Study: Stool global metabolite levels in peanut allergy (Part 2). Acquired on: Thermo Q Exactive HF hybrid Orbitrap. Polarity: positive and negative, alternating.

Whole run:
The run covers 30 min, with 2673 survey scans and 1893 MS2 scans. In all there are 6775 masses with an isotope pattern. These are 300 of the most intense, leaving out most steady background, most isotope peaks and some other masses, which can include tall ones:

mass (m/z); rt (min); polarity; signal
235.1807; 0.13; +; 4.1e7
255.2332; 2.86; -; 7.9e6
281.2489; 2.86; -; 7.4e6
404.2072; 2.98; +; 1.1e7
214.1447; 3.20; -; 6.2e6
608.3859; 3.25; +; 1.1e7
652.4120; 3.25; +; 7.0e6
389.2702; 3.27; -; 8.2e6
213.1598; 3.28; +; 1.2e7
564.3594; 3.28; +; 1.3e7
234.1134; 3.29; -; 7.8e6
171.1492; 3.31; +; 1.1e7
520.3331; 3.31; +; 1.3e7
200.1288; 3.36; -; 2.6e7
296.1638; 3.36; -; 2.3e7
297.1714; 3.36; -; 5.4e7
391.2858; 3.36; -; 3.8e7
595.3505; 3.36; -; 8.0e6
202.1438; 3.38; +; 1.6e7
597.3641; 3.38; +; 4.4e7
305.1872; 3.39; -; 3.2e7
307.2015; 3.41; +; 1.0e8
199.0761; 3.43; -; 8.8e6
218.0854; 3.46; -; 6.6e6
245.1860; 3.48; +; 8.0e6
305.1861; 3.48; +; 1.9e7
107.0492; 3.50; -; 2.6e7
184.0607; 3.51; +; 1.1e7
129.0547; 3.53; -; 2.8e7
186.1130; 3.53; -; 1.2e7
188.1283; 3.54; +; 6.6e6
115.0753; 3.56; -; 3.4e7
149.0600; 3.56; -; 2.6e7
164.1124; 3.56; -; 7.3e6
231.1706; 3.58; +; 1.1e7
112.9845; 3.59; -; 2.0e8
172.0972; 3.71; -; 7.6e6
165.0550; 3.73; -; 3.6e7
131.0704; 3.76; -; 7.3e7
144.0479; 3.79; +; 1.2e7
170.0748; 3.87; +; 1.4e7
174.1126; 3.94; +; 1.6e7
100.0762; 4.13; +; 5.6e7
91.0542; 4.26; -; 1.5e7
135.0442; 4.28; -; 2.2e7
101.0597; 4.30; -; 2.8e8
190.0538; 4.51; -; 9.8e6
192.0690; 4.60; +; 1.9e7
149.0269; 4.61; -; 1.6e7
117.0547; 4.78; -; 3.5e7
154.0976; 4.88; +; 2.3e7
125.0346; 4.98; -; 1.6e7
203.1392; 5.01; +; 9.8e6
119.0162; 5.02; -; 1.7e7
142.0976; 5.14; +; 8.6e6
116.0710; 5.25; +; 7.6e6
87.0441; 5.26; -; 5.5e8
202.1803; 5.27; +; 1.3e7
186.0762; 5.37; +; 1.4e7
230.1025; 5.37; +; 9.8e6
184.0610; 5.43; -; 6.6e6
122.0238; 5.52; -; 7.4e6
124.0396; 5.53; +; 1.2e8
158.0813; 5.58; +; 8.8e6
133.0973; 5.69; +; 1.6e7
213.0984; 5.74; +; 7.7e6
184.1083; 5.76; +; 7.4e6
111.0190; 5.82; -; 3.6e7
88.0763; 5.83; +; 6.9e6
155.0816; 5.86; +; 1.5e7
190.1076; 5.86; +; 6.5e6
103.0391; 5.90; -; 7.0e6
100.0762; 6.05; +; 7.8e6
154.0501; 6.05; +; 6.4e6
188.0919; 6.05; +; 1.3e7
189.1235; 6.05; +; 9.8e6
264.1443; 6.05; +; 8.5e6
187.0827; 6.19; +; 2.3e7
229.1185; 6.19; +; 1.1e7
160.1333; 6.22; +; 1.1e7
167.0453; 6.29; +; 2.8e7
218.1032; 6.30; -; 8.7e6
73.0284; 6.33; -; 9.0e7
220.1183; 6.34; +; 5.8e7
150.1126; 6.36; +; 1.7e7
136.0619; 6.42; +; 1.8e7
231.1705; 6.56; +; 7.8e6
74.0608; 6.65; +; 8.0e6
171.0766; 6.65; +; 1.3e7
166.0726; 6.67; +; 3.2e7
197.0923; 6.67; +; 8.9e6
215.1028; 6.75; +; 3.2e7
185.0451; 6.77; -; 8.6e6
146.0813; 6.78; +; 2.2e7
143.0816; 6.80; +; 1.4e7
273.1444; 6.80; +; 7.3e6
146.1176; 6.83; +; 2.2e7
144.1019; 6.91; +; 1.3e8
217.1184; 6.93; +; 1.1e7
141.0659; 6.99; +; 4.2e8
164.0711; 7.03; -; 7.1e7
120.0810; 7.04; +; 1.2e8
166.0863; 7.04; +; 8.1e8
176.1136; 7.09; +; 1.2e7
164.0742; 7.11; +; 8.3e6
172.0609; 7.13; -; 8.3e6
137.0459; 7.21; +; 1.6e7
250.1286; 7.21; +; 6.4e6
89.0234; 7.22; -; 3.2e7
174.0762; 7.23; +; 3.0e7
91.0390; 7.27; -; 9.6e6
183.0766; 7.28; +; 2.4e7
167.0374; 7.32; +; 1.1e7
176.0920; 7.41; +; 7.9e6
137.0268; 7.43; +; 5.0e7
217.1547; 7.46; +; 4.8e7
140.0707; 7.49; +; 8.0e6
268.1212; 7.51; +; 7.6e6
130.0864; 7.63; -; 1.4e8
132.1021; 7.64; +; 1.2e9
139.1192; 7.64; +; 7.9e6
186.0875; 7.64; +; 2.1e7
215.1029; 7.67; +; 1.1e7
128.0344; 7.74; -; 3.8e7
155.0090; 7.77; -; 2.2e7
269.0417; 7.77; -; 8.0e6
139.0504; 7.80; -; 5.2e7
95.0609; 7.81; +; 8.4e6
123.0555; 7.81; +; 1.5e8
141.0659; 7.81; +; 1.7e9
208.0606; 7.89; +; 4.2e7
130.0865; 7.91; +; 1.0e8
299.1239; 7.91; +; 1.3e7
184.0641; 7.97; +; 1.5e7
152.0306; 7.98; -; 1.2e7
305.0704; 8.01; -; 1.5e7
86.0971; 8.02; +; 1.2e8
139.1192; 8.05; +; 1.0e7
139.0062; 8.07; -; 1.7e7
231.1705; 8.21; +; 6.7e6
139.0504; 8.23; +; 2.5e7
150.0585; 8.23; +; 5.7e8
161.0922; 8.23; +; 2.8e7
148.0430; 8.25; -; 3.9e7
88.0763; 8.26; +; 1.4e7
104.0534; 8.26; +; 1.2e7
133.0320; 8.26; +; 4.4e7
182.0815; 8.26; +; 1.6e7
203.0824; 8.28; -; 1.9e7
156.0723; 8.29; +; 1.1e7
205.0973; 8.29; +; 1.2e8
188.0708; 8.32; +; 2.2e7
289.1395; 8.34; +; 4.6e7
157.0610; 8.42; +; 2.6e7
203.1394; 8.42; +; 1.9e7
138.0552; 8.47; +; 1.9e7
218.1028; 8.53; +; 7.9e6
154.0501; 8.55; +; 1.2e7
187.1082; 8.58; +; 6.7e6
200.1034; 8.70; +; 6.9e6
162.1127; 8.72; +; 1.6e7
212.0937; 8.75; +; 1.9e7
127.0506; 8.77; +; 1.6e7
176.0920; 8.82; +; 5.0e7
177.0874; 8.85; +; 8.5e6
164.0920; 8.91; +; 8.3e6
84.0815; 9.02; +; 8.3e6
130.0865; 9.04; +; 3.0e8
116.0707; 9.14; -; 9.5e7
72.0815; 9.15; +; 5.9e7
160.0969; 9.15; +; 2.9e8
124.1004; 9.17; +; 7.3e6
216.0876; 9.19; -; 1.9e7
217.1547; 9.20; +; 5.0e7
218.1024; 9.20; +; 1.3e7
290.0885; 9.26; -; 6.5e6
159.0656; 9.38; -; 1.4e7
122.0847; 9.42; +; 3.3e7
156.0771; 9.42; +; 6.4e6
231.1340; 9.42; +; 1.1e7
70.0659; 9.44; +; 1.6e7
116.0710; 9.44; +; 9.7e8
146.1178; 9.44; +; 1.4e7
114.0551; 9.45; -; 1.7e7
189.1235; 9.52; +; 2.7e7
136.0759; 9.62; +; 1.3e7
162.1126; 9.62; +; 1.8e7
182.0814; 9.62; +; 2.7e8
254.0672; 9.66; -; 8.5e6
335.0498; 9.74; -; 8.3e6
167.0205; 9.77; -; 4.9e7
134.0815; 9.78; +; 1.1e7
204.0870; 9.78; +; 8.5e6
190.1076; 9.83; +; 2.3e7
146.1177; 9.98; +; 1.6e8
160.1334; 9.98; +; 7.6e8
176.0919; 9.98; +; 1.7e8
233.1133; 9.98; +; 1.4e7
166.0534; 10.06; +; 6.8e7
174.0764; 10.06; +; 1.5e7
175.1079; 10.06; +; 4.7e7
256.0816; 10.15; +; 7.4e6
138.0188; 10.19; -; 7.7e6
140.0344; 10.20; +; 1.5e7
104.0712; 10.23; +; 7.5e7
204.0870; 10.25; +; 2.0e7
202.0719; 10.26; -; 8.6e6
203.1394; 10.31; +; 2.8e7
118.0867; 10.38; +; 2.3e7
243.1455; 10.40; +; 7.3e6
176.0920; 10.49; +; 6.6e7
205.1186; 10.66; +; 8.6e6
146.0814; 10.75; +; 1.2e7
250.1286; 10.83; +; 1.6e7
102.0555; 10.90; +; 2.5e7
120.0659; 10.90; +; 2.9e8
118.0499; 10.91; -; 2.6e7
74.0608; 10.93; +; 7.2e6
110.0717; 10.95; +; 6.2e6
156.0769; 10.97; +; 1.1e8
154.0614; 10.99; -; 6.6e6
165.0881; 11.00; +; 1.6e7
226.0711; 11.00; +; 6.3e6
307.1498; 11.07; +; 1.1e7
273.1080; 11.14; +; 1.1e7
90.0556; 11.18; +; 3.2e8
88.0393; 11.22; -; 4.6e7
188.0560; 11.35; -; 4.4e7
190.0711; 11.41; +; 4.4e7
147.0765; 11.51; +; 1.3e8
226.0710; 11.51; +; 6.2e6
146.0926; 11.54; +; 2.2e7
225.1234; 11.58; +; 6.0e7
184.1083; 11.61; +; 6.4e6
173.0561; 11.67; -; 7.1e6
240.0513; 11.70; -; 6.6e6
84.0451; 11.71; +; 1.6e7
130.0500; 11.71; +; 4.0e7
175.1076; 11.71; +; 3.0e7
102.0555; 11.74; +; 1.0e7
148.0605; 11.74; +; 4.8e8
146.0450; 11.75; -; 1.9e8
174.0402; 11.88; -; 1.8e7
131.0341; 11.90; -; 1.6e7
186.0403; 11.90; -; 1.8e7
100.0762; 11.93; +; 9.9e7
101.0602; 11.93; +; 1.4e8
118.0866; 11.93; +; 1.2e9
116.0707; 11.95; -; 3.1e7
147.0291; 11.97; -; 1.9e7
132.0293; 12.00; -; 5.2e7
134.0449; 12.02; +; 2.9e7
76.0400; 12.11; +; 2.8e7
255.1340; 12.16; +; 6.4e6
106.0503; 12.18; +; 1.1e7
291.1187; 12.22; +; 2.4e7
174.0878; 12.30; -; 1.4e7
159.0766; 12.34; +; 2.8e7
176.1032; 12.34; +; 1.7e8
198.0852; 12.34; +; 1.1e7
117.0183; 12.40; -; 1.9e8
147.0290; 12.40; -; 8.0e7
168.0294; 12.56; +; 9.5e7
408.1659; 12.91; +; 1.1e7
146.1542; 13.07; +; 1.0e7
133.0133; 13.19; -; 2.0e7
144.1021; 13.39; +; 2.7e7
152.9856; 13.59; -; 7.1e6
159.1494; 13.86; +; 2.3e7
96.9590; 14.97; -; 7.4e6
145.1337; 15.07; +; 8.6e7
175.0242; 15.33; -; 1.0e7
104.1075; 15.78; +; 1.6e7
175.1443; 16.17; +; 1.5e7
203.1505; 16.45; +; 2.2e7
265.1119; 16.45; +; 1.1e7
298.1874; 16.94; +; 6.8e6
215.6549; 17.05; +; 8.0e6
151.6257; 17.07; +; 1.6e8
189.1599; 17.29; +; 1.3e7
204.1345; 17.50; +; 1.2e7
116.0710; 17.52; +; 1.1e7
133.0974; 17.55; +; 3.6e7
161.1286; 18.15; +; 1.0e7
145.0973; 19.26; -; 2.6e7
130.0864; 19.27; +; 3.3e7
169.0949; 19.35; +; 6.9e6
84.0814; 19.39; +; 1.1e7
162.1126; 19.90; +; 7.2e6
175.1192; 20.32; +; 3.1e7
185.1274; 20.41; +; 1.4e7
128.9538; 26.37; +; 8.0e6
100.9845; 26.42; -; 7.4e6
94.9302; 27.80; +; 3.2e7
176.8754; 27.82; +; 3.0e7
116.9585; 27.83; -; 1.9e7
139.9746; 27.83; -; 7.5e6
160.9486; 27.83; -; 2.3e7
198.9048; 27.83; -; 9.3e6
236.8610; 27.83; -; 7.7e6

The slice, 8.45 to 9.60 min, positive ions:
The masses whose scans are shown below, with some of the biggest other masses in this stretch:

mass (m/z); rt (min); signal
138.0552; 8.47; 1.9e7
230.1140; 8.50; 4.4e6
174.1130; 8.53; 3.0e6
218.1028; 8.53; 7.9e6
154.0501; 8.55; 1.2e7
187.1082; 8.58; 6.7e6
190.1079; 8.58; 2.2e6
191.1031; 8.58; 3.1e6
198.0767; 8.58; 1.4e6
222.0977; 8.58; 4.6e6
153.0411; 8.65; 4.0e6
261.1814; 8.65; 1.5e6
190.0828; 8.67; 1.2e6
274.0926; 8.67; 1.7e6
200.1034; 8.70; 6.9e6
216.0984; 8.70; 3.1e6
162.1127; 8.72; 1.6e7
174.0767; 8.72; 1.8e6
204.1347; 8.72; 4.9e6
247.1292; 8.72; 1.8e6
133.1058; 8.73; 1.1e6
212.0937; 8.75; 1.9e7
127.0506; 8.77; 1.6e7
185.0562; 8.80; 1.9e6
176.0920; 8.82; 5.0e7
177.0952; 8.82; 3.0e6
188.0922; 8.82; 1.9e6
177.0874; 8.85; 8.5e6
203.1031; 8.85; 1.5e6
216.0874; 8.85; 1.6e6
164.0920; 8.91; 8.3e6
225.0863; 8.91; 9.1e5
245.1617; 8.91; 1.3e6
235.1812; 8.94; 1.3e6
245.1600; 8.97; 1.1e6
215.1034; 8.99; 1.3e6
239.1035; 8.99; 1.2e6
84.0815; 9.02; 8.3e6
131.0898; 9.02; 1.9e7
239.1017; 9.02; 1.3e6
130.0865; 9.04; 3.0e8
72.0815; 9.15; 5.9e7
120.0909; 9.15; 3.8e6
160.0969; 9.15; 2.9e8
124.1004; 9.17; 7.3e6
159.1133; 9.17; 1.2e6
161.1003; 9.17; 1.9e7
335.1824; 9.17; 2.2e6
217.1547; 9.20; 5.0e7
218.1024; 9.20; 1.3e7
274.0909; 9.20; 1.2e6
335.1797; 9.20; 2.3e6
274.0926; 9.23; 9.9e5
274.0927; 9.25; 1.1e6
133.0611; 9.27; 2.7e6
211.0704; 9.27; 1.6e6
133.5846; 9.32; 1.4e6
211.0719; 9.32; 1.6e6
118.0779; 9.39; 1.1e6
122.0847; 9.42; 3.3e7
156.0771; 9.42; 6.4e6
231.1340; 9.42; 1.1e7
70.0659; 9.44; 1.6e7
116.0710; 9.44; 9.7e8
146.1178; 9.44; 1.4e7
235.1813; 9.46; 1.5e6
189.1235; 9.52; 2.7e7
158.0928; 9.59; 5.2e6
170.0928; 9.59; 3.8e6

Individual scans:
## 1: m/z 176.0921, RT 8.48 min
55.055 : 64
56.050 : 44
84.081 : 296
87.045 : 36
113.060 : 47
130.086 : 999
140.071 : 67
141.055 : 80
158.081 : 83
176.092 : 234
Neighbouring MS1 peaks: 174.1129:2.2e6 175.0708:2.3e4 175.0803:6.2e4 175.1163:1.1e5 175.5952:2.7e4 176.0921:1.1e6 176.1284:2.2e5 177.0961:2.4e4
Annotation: Ion formula C7H14NO4+; adduct and structure open.
Peak assignments:
  m/z 176.092 C7H14NO4+ (precursor)
  m/z 158.081 C7H12NO3+
  m/z 141.055 C7H9O3+
  m/z 140.071 C7H10NO2+
  m/z 130.086 C6H12NO2+
  m/z 113.060 C6H9O2+
  m/z 84.081 C5H10N+
  m/z 56.050 C3H6N+
  m/z 55.055 C4H7+

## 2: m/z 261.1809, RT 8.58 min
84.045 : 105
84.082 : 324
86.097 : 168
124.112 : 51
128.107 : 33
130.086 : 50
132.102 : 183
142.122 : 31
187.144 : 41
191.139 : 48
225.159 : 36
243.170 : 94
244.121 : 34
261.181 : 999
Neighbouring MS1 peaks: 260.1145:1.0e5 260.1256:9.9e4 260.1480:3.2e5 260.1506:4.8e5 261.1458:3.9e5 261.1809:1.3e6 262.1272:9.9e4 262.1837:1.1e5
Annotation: Ion formula probably C12H25N2O4+. Likely class: Carboxylic acids and derivatives.
Peak assignments:
  m/z 261.181 C12H25N2O4+ (precursor)
  m/z 243.170 C12H23N2O3+
  m/z 191.139 C8H19N2O3+
  m/z 187.144 C9H19N2O2+
  m/z 142.122 C8H16NO+
  m/z 132.102 C6H14NO2+
  m/z 130.086 C6H12NO2+
  m/z 128.107 C7H14NO+
  m/z 124.112 C8H14N+
  m/z 86.097 C5H12N+
  m/z 84.082 C5H10N+
  m/z 84.045 C4H6NO+

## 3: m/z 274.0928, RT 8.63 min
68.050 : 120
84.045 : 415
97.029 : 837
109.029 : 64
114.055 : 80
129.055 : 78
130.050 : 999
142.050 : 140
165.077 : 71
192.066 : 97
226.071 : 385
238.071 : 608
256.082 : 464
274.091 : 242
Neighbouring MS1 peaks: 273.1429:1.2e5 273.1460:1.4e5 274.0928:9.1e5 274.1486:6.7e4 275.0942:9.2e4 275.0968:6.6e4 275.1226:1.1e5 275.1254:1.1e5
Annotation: Ion formula C11H16NO7+; adduct and structure open. Likely class: Carboxylic acids and derivatives.
Chance of each structure for C11H17NO8 [M+H-H2O]+:
  N-Fructosyl pyroglutamate, O=C(O)C1CCC(=O)N1CC1(O)OC(CO)C(O)C1O, p=0.12
  O=C(O)C1CCC(=O)N1CC1(O)OCC(O)C(O)C1O, p=0.07
  O=C(CN1C(=O)CCC1C(=O)O)C(O)C(O)C(O)CO, p=0.04
  none of these, p=0.77
Peak assignments:
  m/z 274.091 C11H16NO7+ (precursor)
  m/z 256.082 C11H14NO6+
  m/z 238.071 C11H12NO5+
  m/z 226.071 C10H12NO5+
  m/z 192.066 C10H10NO3+
  m/z 165.077 C6H13O5+
  m/z 142.050 C6H8NO3+
  m/z 130.050 C5H8NO3+
  m/z 129.055 C6H9O3+
  m/z 114.055 C5H8NO2+
  m/z 109.029 C6H5O2+
  m/z 97.029 C5H5O2+
  m/z 84.045 C4H6NO+
  m/z 68.050 C4H6N+

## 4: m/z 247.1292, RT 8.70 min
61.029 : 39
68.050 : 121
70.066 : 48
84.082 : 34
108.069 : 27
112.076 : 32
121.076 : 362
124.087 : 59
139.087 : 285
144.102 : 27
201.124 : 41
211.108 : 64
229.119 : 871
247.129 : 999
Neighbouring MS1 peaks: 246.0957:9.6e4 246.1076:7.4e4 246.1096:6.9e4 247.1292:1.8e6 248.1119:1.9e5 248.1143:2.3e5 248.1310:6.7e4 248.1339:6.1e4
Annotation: Likely formula C10H18N2O5 ([M+H]+, ion C10H19N2O5+).
Peak assignments:
  m/z 247.129 C10H19N2O5+ (precursor)
  m/z 229.119 C10H17N2O4+
  m/z 211.108 C10H15N2O3+
  m/z 201.124 C9H17N2O3+
  m/z 139.087 C7H11N2O+
  m/z 121.076 C7H9N2+
  m/z 70.066 C4H8N+
  m/z 68.050 C4H6N+
  m/z 61.029 C2H5O2+

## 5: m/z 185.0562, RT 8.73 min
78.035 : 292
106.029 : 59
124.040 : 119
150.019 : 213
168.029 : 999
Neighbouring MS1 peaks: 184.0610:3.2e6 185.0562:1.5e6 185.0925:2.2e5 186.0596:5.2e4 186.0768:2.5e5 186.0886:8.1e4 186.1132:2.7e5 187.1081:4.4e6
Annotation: Likely formula C7H5NO4 ([M+NH4]+, ion C7H9N2O4+).
Chance of each structure for C7H5NO4 [M+NH4]+:
  2-Nitrobenzoic acid, O=C(O)c1ccccc1[N+](=O)[O-], p=0.47
  quinolinic acid, O=C(O)c1cccnc1C(=O)O, p=0.03
  none of these, p=0.50
Peak assignments:
  m/z 168.029 C7H6NO4+
  m/z 150.019 C7H4NO3+
  m/z 124.040 C6H6NO2+
  m/z 106.029 C6H4NO+
  m/z 78.035 C5H4N+

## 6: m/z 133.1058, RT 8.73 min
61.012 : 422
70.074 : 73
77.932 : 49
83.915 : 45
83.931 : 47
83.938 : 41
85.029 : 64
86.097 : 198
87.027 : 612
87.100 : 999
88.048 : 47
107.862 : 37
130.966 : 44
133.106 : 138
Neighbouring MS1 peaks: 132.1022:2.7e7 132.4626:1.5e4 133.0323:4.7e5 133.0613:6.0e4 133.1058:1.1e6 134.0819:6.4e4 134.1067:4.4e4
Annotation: Ion formula probably C6H14NO2+. What was isolated is the M+1 isotope of that ion.

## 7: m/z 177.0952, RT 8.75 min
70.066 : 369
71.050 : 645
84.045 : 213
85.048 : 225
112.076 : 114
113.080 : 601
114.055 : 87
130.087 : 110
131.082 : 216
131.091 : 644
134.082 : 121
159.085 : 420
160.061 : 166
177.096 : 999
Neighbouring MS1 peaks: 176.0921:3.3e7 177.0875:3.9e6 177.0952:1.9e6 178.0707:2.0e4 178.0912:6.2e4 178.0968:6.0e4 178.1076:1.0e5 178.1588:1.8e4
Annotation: Ion formula C7H14NO4+; adduct and structure open. What was isolated is the M+1 isotope of that ion. The spectrum may be mixed.

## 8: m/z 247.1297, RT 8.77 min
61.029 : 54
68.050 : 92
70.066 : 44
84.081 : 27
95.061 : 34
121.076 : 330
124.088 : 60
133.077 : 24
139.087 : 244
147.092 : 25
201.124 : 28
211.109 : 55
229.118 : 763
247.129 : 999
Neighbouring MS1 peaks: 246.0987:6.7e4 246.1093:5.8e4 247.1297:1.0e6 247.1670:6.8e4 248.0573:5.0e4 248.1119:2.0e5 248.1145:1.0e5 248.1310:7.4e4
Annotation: Likely formula C10H18N2O5 ([M+H]+, ion C10H19N2O5+).
Peak assignments:
  m/z 247.129 C10H19N2O5+ (precursor)
  m/z 229.118 C10H17N2O4+
  m/z 211.109 C10H15N2O3+
  m/z 139.087 C7H11N2O+
  m/z 121.076 C7H9N2+
  m/z 95.061 C5H7N2+
  m/z 70.066 C4H8N+
  m/z 68.050 C4H6N+
  m/z 61.029 C2H5O2+

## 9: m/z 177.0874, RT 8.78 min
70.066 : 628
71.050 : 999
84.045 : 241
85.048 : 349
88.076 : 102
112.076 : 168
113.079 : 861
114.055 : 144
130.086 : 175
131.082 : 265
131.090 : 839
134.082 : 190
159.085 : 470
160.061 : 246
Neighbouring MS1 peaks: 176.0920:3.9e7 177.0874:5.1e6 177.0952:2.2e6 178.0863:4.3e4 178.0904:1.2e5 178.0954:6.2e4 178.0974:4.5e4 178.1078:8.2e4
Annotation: Neutral losses: NH3 to 160.061, HNCO to 134.082, CH2O2 to 131.082. Low-mass fragments fit 134.082 C5H12NO3+, 131.082 C5H11N2O2+, 114.055 C5H8NO2+, 88.076 C4H10NO+, 84.045 C4H6NO+, 71.050 C4H7O+, 70.066 C4H8N+. Often a marker: 84.045 (glutamate or glutamine fragment), 70.066 (proline immonium); isomers are possible.

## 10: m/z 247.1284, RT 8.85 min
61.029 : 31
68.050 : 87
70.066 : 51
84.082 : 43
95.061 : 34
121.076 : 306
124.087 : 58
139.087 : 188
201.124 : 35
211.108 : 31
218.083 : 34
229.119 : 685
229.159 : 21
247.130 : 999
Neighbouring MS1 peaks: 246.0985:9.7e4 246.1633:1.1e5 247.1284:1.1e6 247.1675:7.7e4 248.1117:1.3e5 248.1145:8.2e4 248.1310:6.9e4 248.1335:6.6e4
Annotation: Likely formula C10H18N2O5 ([M+H]+, ion C10H19N2O5+).
Peak assignments:
  m/z 247.130 C10H19N2O5+ (precursor)
  m/z 229.119 C10H17N2O4+
  m/z 211.108 C10H15N2O3+
  m/z 201.124 C9H17N2O3+
  m/z 139.087 C7H11N2O+
  m/z 121.076 C7H9N2+
  m/z 95.061 C5H7N2+
  m/z 84.082 C5H10N+
  m/z 70.066 C4H8N+
  m/z 68.050 C4H6N+
  m/z 61.029 C2H5O2+

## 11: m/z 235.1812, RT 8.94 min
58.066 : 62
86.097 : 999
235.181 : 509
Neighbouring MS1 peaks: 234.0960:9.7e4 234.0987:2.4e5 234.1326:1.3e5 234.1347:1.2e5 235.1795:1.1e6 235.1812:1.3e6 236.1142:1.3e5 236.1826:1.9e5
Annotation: Likely formula C14H22N2O ([M+H]+, ion C14H23N2O+).
Peak assignments:
  m/z 235.181 C14H23N2O+ (precursor)
  m/z 86.097 C5H12N+
  m/z 58.066 C3H8N+

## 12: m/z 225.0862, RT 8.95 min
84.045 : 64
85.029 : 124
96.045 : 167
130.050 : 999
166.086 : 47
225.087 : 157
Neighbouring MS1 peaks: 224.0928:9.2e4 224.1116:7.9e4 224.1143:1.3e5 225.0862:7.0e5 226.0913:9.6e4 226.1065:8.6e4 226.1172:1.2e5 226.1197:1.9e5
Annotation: Ion formula probably C8H14N2NaO4+. This ion alone may not settle the call.
Peak assignments:
  m/z 225.087 C8H14N2NaO4+ (precursor)
  m/z 130.050 C5H8NO3+
  m/z 96.045 C5H6NO+
  m/z 85.029 C4H5O2+
  m/z 84.045 C4H6NO+

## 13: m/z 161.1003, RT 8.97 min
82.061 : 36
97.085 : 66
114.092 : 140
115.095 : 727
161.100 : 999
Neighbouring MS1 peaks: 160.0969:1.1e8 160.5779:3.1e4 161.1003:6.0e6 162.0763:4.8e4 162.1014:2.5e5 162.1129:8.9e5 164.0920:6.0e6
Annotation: Ion formula C7H14NO3+; adduct and structure open. What was isolated is the M+1 isotope of that ion.

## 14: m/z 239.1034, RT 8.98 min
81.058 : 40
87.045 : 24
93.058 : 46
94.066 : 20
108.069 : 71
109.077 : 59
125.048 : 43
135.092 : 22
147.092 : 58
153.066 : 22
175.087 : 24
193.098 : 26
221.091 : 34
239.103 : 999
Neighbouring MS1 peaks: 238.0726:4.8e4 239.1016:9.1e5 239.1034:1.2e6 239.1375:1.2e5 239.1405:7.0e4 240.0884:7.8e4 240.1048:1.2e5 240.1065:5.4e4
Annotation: Likely formula C11H14N2O4 ([M+H]+, ion C11H15N2O4+). Likely class: Carboxylic acids and derivatives.
Peak assignments:
  m/z 239.103 C11H15N2O4+ (precursor)
  m/z 221.091 C11H13N2O3+
  m/z 193.098 C10H13N2O2+
  m/z 175.087 C10H11N2O+
  m/z 153.066 C7H9N2O2+
  m/z 147.092 C9H11N2+
  m/z 135.092 C8H11N2+
  m/z 125.048 C6H7NO2+•
  m/z 109.077 C6H9N2+
  m/z 108.069 C6H8N2+•
  m/z 94.066 C6H8N+
  m/z 93.058 C6H7N+•
  m/z 87.045 C4H7O2+

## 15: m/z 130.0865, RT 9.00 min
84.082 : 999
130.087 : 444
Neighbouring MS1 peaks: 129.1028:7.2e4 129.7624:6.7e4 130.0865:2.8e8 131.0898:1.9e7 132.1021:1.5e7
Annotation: Ion formula C6H12NO2+; adduct and structure open. Likely class: Carboxylic acids and derivatives. May be an in-source fragment.
Peak assignments:
  m/z 130.087 C6H12NO2+ (precursor)
  m/z 84.082 C5H10N+

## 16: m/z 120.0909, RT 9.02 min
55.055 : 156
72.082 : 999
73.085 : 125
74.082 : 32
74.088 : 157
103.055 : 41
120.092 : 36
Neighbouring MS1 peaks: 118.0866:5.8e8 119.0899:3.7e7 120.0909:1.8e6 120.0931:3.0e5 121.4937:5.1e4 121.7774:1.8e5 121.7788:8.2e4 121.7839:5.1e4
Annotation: Low-mass fragments fit 72.082 C4H10N+, 55.055 C4H7+.

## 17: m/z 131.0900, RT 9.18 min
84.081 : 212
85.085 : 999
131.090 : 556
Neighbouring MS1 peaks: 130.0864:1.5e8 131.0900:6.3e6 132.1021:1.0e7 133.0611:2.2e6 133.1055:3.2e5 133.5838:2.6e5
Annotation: Ion formula C6H12NO2+; adduct and structure open. What was isolated is the M+1 isotope of that ion.

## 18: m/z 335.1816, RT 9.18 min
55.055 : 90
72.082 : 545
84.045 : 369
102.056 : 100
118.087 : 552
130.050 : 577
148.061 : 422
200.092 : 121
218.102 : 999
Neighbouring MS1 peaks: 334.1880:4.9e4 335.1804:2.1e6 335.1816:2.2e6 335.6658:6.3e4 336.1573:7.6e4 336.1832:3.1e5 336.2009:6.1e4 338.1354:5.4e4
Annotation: Low-mass fragments fit 130.050 C5H8NO3+, 118.087 C5H12NO2+, 102.056 C4H8NO2+, 84.045 C4H6NO+, 72.082 C4H10N+, 55.055 C4H7+. Often a marker: 84.045 (glutamate or glutamine fragment); isomers are possible. The spectrum may be mixed.

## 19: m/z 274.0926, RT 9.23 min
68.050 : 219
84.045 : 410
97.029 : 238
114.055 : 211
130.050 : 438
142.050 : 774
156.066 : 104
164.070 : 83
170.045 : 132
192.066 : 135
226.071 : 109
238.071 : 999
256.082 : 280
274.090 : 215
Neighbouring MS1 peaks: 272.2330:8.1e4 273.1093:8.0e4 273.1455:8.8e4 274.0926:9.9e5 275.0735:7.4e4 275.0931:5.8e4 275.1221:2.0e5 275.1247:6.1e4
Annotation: Ion formula C11H16NO7+; adduct and structure open. Likely class: Carboxylic acids and derivatives.
Chance of each structure for C11H17NO8 [M+H-H2O]+:
  N-Fructosyl pyroglutamate, O=C(O)C1CCC(=O)N1CC1(O)OC(CO)C(O)C1O, p=0.12
  O=C(O)C1CCC(=O)N1CC1(O)OCC(O)C(O)C1O, p=0.07
  O=C(CN1C(=O)CCC1C(=O)O)C(O)C(O)C(O)CO, p=0.04
  none of these, p=0.77
Peak assignments:
  m/z 274.090 C11H16NO7+ (precursor)
  m/z 256.082 C11H14NO6+
  m/z 238.071 C11H12NO5+
  m/z 226.071 C10H12NO5+
  m/z 192.066 C10H10NO3+
  m/z 170.045 C7H8NO4+
  m/z 164.070 C9H10NO2+
  m/z 156.066 C7H10NO3+
  m/z 142.050 C6H8NO3+
  m/z 130.050 C5H8NO3+
  m/z 114.055 C5H8NO2+
  m/z 97.029 C5H5O2+
  m/z 84.045 C4H6NO+
  m/z 68.050 C4H6N+

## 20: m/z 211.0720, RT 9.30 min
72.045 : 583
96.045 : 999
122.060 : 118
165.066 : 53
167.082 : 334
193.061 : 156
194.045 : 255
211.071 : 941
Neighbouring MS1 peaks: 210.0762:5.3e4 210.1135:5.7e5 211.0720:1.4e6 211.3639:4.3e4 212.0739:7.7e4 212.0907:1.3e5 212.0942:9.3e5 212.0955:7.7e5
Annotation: Ion formula C9H11N2O4+; adduct and structure open.
Peak assignments:
  m/z 211.071 C9H11N2O4+ (precursor)
  m/z 194.045 C9H8NO4+
  m/z 193.061 C9H9N2O3+
  m/z 167.082 C8H11N2O2+
  m/z 165.066 C8H9N2O2+
  m/z 122.060 C7H8NO+
  m/z 96.045 C5H6NO+
  m/z 72.045 C3H6NO+

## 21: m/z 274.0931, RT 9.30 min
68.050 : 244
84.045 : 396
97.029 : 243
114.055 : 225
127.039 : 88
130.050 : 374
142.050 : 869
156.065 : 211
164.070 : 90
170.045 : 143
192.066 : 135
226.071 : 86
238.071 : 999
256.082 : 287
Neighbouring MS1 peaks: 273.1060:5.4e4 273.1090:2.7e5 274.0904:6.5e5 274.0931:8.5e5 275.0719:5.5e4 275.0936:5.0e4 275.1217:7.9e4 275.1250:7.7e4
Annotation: Ion formula C11H16NO7+; adduct and structure open. Likely class: Carboxylic acids and derivatives.
Chance of each structure for C11H17NO8 [M+H-H2O]+:
  N-Fructosyl pyroglutamate, O=C(O)C1CCC(=O)N1CC1(O)OC(CO)C(O)C1O, p=0.12
  O=C(O)C1CCC(=O)N1CC1(O)OCC(O)C(O)C1O, p=0.07
  O=C(CN1C(=O)CCC1C(=O)O)C(O)C(O)C(O)CO, p=0.04
  none of these, p=0.77
Peak assignments:
  m/z 256.082 C11H14NO6+
  m/z 238.071 C11H12NO5+
  m/z 226.071 C10H12NO5+
  m/z 192.066 C10H10NO3+
  m/z 170.045 C7H8NO4+
  m/z 164.070 C9H10NO2+
  m/z 156.065 C7H10NO3+
  m/z 142.050 C6H8NO3+
  m/z 130.050 C5H8NO3+
  m/z 127.039 C6H7O3+
  m/z 114.055 C5H8NO2+
  m/z 97.029 C5H5O2+
  m/z 84.045 C4H6NO+
  m/z 68.050 C4H6N+

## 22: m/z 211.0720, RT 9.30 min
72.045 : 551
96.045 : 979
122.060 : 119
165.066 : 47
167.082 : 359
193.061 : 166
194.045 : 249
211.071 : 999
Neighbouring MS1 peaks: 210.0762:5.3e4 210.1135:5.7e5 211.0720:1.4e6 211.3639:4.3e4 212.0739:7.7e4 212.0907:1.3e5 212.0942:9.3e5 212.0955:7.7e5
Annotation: Ion formula C9H11N2O4+; adduct and structure open.
Peak assignments:
  m/z 211.071 C9H11N2O4+ (precursor)
  m/z 194.045 C9H8NO4+
  m/z 193.061 C9H9N2O3+
  m/z 167.082 C8H11N2O2+
  m/z 165.066 C8H9N2O2+
  m/z 122.060 C7H8NO+
  m/z 96.045 C5H6NO+
  m/z 72.045 C3H6NO+

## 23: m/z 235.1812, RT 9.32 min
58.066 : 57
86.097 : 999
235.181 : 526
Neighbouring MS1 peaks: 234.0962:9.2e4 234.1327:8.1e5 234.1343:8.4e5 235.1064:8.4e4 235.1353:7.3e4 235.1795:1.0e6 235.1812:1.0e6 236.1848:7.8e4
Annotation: Likely formula C14H22N2O ([M+H]+, ion C14H23N2O+).
Peak assignments:
  m/z 235.181 C14H23N2O+ (precursor)
  m/z 86.097 C5H12N+
  m/z 58.066 C3H8N+

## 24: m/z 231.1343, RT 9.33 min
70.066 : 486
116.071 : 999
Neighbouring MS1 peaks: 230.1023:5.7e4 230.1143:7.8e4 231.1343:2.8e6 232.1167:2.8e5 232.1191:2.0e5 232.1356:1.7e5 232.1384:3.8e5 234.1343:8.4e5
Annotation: Ion formula C10H19N2O4+; adduct and structure open. Likely class: Carboxylic acids and derivatives.
Peak assignments:
  m/z 116.071 C5H10NO2+
  m/z 70.066 C4H8N+

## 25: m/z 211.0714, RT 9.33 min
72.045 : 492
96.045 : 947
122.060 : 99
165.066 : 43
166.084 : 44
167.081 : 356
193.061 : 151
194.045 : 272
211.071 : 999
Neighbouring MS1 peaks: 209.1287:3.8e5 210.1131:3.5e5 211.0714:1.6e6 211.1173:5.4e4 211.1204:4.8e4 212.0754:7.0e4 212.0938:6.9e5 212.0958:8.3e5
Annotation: Ion formula C9H11N2O4+; adduct and structure open.
Peak assignments:
  m/z 211.071 C9H11N2O4+ (precursor)
  m/z 194.045 C9H8NO4+
  m/z 193.061 C9H9N2O3+
  m/z 167.081 C8H11N2O2+
  m/z 165.066 C8H9N2O2+
  m/z 122.060 C7H8NO+
  m/z 96.045 C5H6NO+
  m/z 72.045 C3H6NO+

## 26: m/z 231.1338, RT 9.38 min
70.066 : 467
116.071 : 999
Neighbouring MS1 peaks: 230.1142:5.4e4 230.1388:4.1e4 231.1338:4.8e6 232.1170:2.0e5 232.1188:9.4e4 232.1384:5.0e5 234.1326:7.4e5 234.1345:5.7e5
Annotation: Ion formula C10H19N2O4+; adduct and structure open. Likely class: Carboxylic acids and derivatives.
Peak assignments:
  m/z 116.071 C5H10NO2+
  m/z 70.066 C4H8N+

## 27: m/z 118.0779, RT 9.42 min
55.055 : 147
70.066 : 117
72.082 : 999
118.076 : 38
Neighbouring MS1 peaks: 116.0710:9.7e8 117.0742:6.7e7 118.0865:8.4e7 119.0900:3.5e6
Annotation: Low-mass fragments fit 55.055 C4H7+. The spectrum may be mixed.

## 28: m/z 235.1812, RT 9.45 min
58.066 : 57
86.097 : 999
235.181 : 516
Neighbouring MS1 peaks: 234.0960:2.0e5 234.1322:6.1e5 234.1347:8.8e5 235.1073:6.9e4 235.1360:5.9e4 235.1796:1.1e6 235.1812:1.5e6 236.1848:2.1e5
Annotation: Likely formula C14H22N2O ([M+H]+, ion C14H23N2O+).
Peak assignments:
  m/z 235.181 C14H23N2O+ (precursor)
  m/z 86.097 C5H12N+
  m/z 58.066 C3H8N+

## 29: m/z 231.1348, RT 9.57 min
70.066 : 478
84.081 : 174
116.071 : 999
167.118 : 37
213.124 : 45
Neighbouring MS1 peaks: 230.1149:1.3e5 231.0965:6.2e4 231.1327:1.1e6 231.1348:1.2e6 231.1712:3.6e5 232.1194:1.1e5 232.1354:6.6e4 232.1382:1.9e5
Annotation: Ion formula C10H19N2O4+; adduct and structure open. Likely class: Carboxylic acids and derivatives.
Peak assignments:
  m/z 213.124 C10H17N2O3+
  m/z 116.071 C5H10NO2+
  m/z 84.081 C5H10N+
  m/z 70.066 C4H8N+

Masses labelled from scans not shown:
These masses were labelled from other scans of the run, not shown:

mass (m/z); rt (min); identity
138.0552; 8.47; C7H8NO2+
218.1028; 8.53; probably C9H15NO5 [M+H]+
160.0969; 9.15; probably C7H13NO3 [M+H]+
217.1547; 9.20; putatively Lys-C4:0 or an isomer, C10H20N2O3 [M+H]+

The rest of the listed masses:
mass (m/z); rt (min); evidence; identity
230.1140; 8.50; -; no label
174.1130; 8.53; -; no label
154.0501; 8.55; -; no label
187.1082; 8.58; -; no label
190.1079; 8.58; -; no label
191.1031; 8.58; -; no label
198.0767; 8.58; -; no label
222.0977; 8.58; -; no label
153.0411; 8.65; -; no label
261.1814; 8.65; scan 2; tentatively C12H25N2O4+
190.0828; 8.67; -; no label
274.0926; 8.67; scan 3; C11H16NO7+
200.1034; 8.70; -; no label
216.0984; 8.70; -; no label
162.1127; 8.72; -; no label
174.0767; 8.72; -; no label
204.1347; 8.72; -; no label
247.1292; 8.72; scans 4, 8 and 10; probably C10H18N2O5 [M+H]+
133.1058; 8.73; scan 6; perhaps an isotope peak of C6H14NO2+
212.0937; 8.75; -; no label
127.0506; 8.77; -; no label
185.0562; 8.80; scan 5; probably C7H5NO4 [M+NH4]+
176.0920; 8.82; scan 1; C7H14NO4+
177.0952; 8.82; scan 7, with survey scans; probably an isotope peak of 176.0920
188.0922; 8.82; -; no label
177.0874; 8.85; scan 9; no label
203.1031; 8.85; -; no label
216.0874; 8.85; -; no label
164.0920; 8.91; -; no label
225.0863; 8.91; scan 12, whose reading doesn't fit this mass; no label
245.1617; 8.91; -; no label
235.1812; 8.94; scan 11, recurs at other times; probably C14H22N2O [M+H]+ (perhaps background, or a peak's tail)
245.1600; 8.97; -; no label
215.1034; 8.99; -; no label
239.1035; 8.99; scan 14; probably C11H14N2O4 [M+H]+
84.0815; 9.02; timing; probably an in-source fragment of the molecule that gives 130.0865 (C6H12NO2+)
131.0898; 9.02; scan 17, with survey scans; probably an isotope peak of 130.0865
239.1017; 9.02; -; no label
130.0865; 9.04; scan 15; C6H12NO2+
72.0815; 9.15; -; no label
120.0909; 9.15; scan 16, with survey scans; probably an isotope peak of 118.0866
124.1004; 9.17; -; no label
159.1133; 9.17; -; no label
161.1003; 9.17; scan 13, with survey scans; probably an isotope peak of 160.0969
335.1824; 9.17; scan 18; no label
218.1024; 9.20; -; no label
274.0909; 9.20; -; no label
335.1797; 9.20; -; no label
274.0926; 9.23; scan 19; C11H16NO7+
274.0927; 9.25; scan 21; C11H16NO7+
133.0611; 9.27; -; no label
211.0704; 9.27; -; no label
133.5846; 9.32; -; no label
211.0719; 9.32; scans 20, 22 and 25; C9H11N2O4+
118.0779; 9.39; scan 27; no label
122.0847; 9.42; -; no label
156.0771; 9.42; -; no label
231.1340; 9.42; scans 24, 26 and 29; C10H19N2O4+
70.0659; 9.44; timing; probably an in-source fragment of the molecule that gives 231.1340 (C10H19N2O4+)
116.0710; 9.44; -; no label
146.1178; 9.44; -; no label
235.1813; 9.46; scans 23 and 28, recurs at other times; probably C14H22N2O [M+H]+ (perhaps background, or a peak's tail)
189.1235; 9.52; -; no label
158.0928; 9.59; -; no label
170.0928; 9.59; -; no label